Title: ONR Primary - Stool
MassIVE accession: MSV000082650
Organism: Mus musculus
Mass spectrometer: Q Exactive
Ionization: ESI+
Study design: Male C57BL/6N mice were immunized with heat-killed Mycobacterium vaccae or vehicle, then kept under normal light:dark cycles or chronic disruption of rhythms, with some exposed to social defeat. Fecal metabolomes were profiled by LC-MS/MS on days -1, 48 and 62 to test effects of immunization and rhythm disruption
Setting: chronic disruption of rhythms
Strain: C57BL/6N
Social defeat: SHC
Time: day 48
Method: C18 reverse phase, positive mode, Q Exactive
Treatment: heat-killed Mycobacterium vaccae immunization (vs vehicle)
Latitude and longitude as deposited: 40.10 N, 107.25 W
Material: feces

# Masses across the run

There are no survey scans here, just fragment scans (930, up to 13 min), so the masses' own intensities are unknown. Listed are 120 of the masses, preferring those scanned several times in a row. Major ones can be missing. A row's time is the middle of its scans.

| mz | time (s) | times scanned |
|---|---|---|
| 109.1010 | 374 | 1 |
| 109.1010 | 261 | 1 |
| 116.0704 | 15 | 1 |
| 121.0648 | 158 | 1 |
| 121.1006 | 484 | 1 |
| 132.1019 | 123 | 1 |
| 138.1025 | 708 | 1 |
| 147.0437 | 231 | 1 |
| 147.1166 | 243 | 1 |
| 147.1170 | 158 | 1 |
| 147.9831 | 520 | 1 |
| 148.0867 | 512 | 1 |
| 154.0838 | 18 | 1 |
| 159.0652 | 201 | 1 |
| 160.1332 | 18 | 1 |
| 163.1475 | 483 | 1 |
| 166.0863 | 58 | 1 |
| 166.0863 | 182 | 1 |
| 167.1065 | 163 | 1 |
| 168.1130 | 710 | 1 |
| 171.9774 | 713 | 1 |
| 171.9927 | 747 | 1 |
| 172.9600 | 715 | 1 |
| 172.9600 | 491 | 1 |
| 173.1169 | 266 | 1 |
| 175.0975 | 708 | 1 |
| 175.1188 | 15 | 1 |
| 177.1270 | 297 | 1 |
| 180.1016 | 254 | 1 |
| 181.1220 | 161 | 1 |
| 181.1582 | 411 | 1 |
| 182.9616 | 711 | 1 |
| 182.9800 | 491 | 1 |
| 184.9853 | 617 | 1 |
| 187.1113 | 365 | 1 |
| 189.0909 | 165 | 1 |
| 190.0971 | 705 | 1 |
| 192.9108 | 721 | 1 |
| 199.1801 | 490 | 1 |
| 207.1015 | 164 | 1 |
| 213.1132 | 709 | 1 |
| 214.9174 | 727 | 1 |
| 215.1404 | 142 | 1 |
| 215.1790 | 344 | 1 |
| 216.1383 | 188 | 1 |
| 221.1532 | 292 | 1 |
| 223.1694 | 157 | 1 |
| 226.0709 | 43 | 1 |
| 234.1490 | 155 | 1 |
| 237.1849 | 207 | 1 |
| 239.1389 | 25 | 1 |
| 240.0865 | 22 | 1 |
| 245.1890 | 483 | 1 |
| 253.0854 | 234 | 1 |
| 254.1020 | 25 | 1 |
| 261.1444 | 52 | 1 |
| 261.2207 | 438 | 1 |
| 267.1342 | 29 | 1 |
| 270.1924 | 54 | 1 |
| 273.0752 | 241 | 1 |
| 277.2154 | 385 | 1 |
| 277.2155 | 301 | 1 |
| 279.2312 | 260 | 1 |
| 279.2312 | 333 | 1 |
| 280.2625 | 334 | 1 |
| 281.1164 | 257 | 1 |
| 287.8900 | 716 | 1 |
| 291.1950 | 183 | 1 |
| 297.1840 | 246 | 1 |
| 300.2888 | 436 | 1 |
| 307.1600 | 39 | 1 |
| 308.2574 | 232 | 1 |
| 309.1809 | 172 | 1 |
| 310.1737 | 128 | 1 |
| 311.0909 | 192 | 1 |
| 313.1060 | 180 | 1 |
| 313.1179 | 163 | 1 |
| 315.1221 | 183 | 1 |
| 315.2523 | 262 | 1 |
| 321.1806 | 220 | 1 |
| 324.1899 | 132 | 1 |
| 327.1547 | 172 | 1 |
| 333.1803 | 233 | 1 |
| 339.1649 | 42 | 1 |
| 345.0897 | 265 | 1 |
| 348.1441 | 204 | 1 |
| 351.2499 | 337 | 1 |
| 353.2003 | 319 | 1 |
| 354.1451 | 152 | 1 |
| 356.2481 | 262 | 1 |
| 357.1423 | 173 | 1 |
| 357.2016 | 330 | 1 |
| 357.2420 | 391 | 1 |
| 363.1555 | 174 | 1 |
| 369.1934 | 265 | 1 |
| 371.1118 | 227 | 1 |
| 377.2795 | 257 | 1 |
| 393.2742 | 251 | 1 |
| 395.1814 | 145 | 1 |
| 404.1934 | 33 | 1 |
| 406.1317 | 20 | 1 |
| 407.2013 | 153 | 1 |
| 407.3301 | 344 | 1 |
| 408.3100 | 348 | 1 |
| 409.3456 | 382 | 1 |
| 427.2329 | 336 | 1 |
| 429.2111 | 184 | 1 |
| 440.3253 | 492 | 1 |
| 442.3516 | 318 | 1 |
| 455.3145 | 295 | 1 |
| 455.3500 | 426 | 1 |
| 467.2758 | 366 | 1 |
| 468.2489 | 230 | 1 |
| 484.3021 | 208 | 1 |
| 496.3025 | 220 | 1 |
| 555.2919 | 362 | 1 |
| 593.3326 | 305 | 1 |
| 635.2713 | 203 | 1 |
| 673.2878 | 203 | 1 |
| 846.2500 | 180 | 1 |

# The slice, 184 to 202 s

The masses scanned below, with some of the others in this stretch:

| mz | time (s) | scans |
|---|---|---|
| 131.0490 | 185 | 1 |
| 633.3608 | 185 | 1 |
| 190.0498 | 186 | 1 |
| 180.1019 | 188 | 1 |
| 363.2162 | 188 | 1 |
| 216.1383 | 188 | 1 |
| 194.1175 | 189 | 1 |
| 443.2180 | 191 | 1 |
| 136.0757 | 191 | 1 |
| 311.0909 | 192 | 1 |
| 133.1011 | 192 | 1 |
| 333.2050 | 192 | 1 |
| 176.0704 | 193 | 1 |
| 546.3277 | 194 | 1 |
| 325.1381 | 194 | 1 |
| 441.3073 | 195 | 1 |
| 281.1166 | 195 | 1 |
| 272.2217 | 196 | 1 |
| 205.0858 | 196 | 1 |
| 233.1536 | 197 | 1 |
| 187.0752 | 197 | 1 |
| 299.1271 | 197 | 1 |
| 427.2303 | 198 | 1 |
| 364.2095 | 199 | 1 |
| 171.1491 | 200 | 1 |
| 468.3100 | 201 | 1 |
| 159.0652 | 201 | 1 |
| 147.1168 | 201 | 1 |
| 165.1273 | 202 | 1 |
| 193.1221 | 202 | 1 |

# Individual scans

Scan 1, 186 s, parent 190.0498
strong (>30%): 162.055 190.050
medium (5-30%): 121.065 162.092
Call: [M+H]+ of C10H7NO3; best candidate, uncertain: Kynurenic acid, O=C(O)c1cc(=O)c2ccccc2[nH]1. Class: Quinolines and derivatives.
Annotated peaks: 190.050: C10H8NO3+ (precursor); 162.055: C9H8NO2+ (loss of CO)
Structure candidates for C10H7NO3 [M+H]+, most likely first: Kynurenic acid, O=C(O)c1cc(=O)c2ccccc2[nH]1: 0.53; 8-hydroxy-2-quinolinecarboxylic acid, O=C(O)c1ccc2cccc(O)c2n1: 0.07; not listed: 0.40

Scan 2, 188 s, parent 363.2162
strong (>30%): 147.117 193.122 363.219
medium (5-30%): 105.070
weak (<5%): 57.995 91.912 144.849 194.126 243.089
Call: Likely formula C21H30O5 ([M+H]+, ion C21H31O5+).
Annotated peaks: 363.219: C21H31O5+ (precursor); 193.122: C12H17O2+; 147.117: C11H15+; 105.070: C8H9+

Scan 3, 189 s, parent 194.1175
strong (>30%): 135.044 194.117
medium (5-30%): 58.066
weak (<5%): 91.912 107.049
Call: [M]+ of C11H16NO2; best candidate, uncertain: (4-carboxyphenyl)methyl-trimethylazanium, C[N+](C)(C)Cc1ccc(C(=O)O)cc1.
Annotated peaks: 194.117: C11H16NO2+ (precursor); 135.044: C8H7O2+ (loss of C3H9N); 58.066: C3H8N+
Structure candidates for C11H16NO2 [M]+, most likely first: (4-carboxyphenyl)methyl-trimethylazanium, C[N+](C)(C)Cc1ccc(C(=O)O)cc1: 0.58; (3-carboxyphenyl)methyl-trimethylazanium, C[N+](C)(C)Cc1cccc(C(=O)O)c1: 0.06; not listed: 0.36

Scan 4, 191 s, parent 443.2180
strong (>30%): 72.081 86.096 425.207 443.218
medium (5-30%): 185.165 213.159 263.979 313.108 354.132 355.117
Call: Best ion formula, uncertain: C24H31N2O6+.
Annotated peaks: 443.218: C24H31N2O6+ (precursor); 425.207: C24H29N2O5+ (loss of H2O); 355.117: C20H19O6+ (loss of C4H12N2); 354.132: C20H20NO5+ (loss of C4H11NO); 313.108: C18H17O5+; 213.159: C11H21N2O2+; 185.165: C10H21N2O+; 86.096: C5H12N+; 72.081: C4H10N+

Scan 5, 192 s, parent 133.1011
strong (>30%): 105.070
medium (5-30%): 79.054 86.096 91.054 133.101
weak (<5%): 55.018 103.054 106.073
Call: Neutral losses: C2H4 to 105.070, C3H6 to 91.054. Low-mass fragments fit 105.070 C8H9+, 91.054 C7H7+, 79.054 C6H7+.

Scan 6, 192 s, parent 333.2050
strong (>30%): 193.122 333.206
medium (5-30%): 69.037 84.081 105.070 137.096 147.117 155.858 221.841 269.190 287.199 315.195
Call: Tentatively Marrubiin, CC1CC2OC(=O)C3(C)CCCC(C)(C23)C1(O)CCc1ccoc1 or a related isomer (C20H28O4, [M+H]+).
Annotated peaks: 333.206: C20H29O4+ (precursor); 315.195: C20H27O3+ (loss of H2O); 287.199: C19H27O2+ (loss of CH2O2); 269.190: C19H25O+ (loss of CH2O2 + H2O); 193.122: C12H17O2+; 147.117: C11H15+; 137.096: C9H13O+; 105.070: C8H9+
Structure candidates for C20H28O4 [M+H]+, most likely first: Marrubiin, CC1CC2OC(=O)C3(C)CCCC(C)(C23)C1(O)CCc1ccoc1: 0.48; CC1CCC2C3(C)CCCC2(OC3=O)C1(C)CCC1=CC(=O)OC1: 0.23; CC(=CC1CC(C)=CC(=O)O1)CCCC(C)C1=CC(=O)C(C)(C)O1: 0.04; not listed: 0.25

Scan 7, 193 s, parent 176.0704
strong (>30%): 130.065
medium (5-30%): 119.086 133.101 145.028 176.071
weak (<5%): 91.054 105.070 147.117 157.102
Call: [M+H]+ of C10H9NO2, probably Indole-3-acetic acid, O=C(O)Cc1c[nH]c2ccccc12. Class: Indoles and derivatives.
Annotated peaks: 176.071: C10H10NO2+ (precursor); 145.028: C9H5O2+ (loss of CH5N); 130.065: C9H8N+ indolylmethyl (quinolinium); 105.070: C8H9+ (loss of C2HNO2)
Structure candidates for C10H9NO2 [M+H]+, most likely first: Indole-3-acetic acid, O=C(O)Cc1c[nH]c2ccccc12: 0.74; not listed: 0.26

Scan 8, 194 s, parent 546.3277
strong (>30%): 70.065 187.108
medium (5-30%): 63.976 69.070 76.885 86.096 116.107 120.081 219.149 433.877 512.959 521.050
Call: Likely formula C28H43N5O6 ([M+H]+, ion C28H44N5O6+).
Annotated peaks: 219.149: C13H19N2O+; 187.108: C8H15N2O3+; 120.081: C8H10N+; 116.107: C6H14NO+; 86.096: C5H12N+; 70.065: C4H8N+; 69.070: C5H9+

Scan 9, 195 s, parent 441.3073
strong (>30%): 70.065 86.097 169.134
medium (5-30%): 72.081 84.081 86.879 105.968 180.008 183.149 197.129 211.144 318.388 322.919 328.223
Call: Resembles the [M+H]+ spectrum of diprotin A (CCC(C)C(N)C(=O)N1CCCC1C(=O)NC(C(=O)O)C(C)CC, m/z 342.2387); the precursor differs by +C5H9NO. So [M+H]+ of C22H40N4O5. The scaffold is a hypothesis.
Annotated peaks: 328.223: C16H30N3O4+; 211.144: C11H19N2O2+; 197.129: C10H17N2O2+; 183.149: C10H19N2O+; 169.134: C9H17N2O+; 86.097: C5H12N+; 84.081: C5H10N+; 72.081: C4H10N+; 70.065: C4H8N+

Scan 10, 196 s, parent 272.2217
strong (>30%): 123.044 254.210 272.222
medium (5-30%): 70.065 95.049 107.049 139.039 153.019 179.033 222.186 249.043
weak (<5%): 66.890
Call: [M+H]+ of C15H29NO3; best candidate, uncertain: COC(=O)CCCCCCCC1CCC(O)C(C)N1.
Annotated peaks: 272.222: C15H30NO3+ (precursor); 254.210: C15H28NO2+ (loss of H2O); 222.186: C14H24NO+; 123.044: C7H7O2+; 107.049: C7H7O+; 95.049: C6H7O+; 70.065: C4H8N+
Structure candidates for C15H29NO3 [M+H]+, most likely first: COC(=O)CCCCCCCC1CCC(O)C(C)N1: 0.67; COC1CCC(CCC2NC(C)CCC2O)CC1O: 0.03; not listed: 0.30

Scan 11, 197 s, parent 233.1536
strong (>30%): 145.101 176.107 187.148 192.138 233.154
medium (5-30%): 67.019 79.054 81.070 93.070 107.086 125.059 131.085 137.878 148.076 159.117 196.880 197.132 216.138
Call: Ion formula C15H21O2+; adduct and structure open.
Annotated peaks: 233.154: C15H21O2+ (precursor); 197.132: C15H17+ (loss of 2 H2O); 187.148: C14H19+ (loss of CH2O2); 159.117: C12H15+ (loss of C3H6O2); 145.101: C11H13+ (loss of C4H8O2); 131.085: C10H11+; 125.059: C7H9O2+; 107.086: C8H11+; 93.070: C7H9+; 81.070: C6H9+; 79.054: C6H7+

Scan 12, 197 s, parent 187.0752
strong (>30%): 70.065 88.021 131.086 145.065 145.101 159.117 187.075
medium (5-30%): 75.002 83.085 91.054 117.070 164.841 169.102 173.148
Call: Neutral losses: C2H2O to 145.065. Low-mass fragments fit 131.086 C10H11+, 117.070 C9H9+, 91.054 C7H7+, 70.065 C4H8N+.

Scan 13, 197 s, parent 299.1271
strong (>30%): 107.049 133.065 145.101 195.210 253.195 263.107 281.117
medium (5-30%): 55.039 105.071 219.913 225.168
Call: Ion formula C18H19O4+; adduct and structure open. Class: Furanoid lignans.
Annotated peaks: 281.117: C18H17O3+ (loss of H2O); 263.107: C18H15O2+ (loss of 2 H2O); 145.101: C11H13+; 133.065: C9H9O+; 107.049: C7H7O+; 105.071: C8H9+

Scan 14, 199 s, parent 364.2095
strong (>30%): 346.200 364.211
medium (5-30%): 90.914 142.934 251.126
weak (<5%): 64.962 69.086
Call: Best ion formula, uncertain: C18H31NNaO5+. This scan alone may not settle the call.
Annotated peaks: 364.211: C18H31NNaO5+ (precursor); 346.200: C18H29NNaO4+ (loss of H2O); 251.126: C12H20NaO4+

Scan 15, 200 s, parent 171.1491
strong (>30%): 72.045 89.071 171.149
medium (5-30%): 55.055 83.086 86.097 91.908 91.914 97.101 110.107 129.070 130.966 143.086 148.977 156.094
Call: [M+H]+ of C9H18N2O; best candidate, uncertain: 3-Cyclohexyl-1,1-dimethylurea, CN(C)C(=O)NC1CCCCC1.
Annotated peaks: 171.149: C9H19N2O+ (precursor); 97.101: C7H13+ (loss of C2H6N2O); 89.071: C3H9N2O+ (loss of C6H10); 86.097: C5H12N+ (loss of C4H7NO); 83.086: C6H11+ (loss of C3H8N2O); 72.045: C3H6NO+ (loss of C6H13N); 55.055: C4H7+
Structure candidates for C9H18N2O [M+H]+, most likely first: 3-Cyclohexyl-1,1-dimethylurea, CN(C)C(=O)NC1CCCCC1: 0.54; not listed: 0.46

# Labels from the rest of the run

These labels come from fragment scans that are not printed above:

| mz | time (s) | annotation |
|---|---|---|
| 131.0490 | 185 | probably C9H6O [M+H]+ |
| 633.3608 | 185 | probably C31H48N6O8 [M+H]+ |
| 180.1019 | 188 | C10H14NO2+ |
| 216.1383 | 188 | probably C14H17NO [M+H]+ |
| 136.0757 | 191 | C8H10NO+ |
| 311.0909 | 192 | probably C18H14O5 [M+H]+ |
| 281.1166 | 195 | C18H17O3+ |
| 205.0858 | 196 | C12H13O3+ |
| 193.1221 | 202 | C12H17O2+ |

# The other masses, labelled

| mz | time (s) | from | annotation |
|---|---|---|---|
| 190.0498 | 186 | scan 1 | tentatively Kynurenic acid, C10H7NO3 [M+H]+ |
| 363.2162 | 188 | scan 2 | probably C21H30O5 [M+H]+ |
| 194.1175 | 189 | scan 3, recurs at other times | tentatively (4-carboxyphenyl)methyl-trimethylazanium, C11H16NO2 [M]+, usually a lab contaminant (perhaps background, or a peak's tail) |
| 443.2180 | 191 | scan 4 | tentatively C24H31N2O6+ |
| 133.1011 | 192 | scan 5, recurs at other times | unlabelled (perhaps background, or a peak's tail) |
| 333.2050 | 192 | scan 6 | tentatively Marrubiin or an isomer, C20H28O4 [M+H]+ |
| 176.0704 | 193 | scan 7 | likely Indole-3-acetic acid, C10H9NO2 [M+H]+ |
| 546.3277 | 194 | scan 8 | probably C28H43N5O6 [M+H]+ |
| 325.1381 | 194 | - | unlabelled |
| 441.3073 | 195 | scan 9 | probably C22H40N4O5 [M+H]+ |
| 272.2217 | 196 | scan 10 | tentatively COC(=O)CCCCCCCC1CCC(O)C(C)N1, C15H29NO3 [M+H]+ |
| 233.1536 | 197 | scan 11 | C15H21O2+ |
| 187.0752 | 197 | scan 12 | unlabelled |
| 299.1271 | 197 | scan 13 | C18H19O4+ |
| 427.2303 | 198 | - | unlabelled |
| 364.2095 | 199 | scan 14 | tentatively C18H31NNaO5+ |
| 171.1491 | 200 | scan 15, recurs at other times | tentatively 3-Cyclohexyl-1,1-dimethylurea, C9H18N2O [M+H]+ (perhaps background, or a peak's tail) |
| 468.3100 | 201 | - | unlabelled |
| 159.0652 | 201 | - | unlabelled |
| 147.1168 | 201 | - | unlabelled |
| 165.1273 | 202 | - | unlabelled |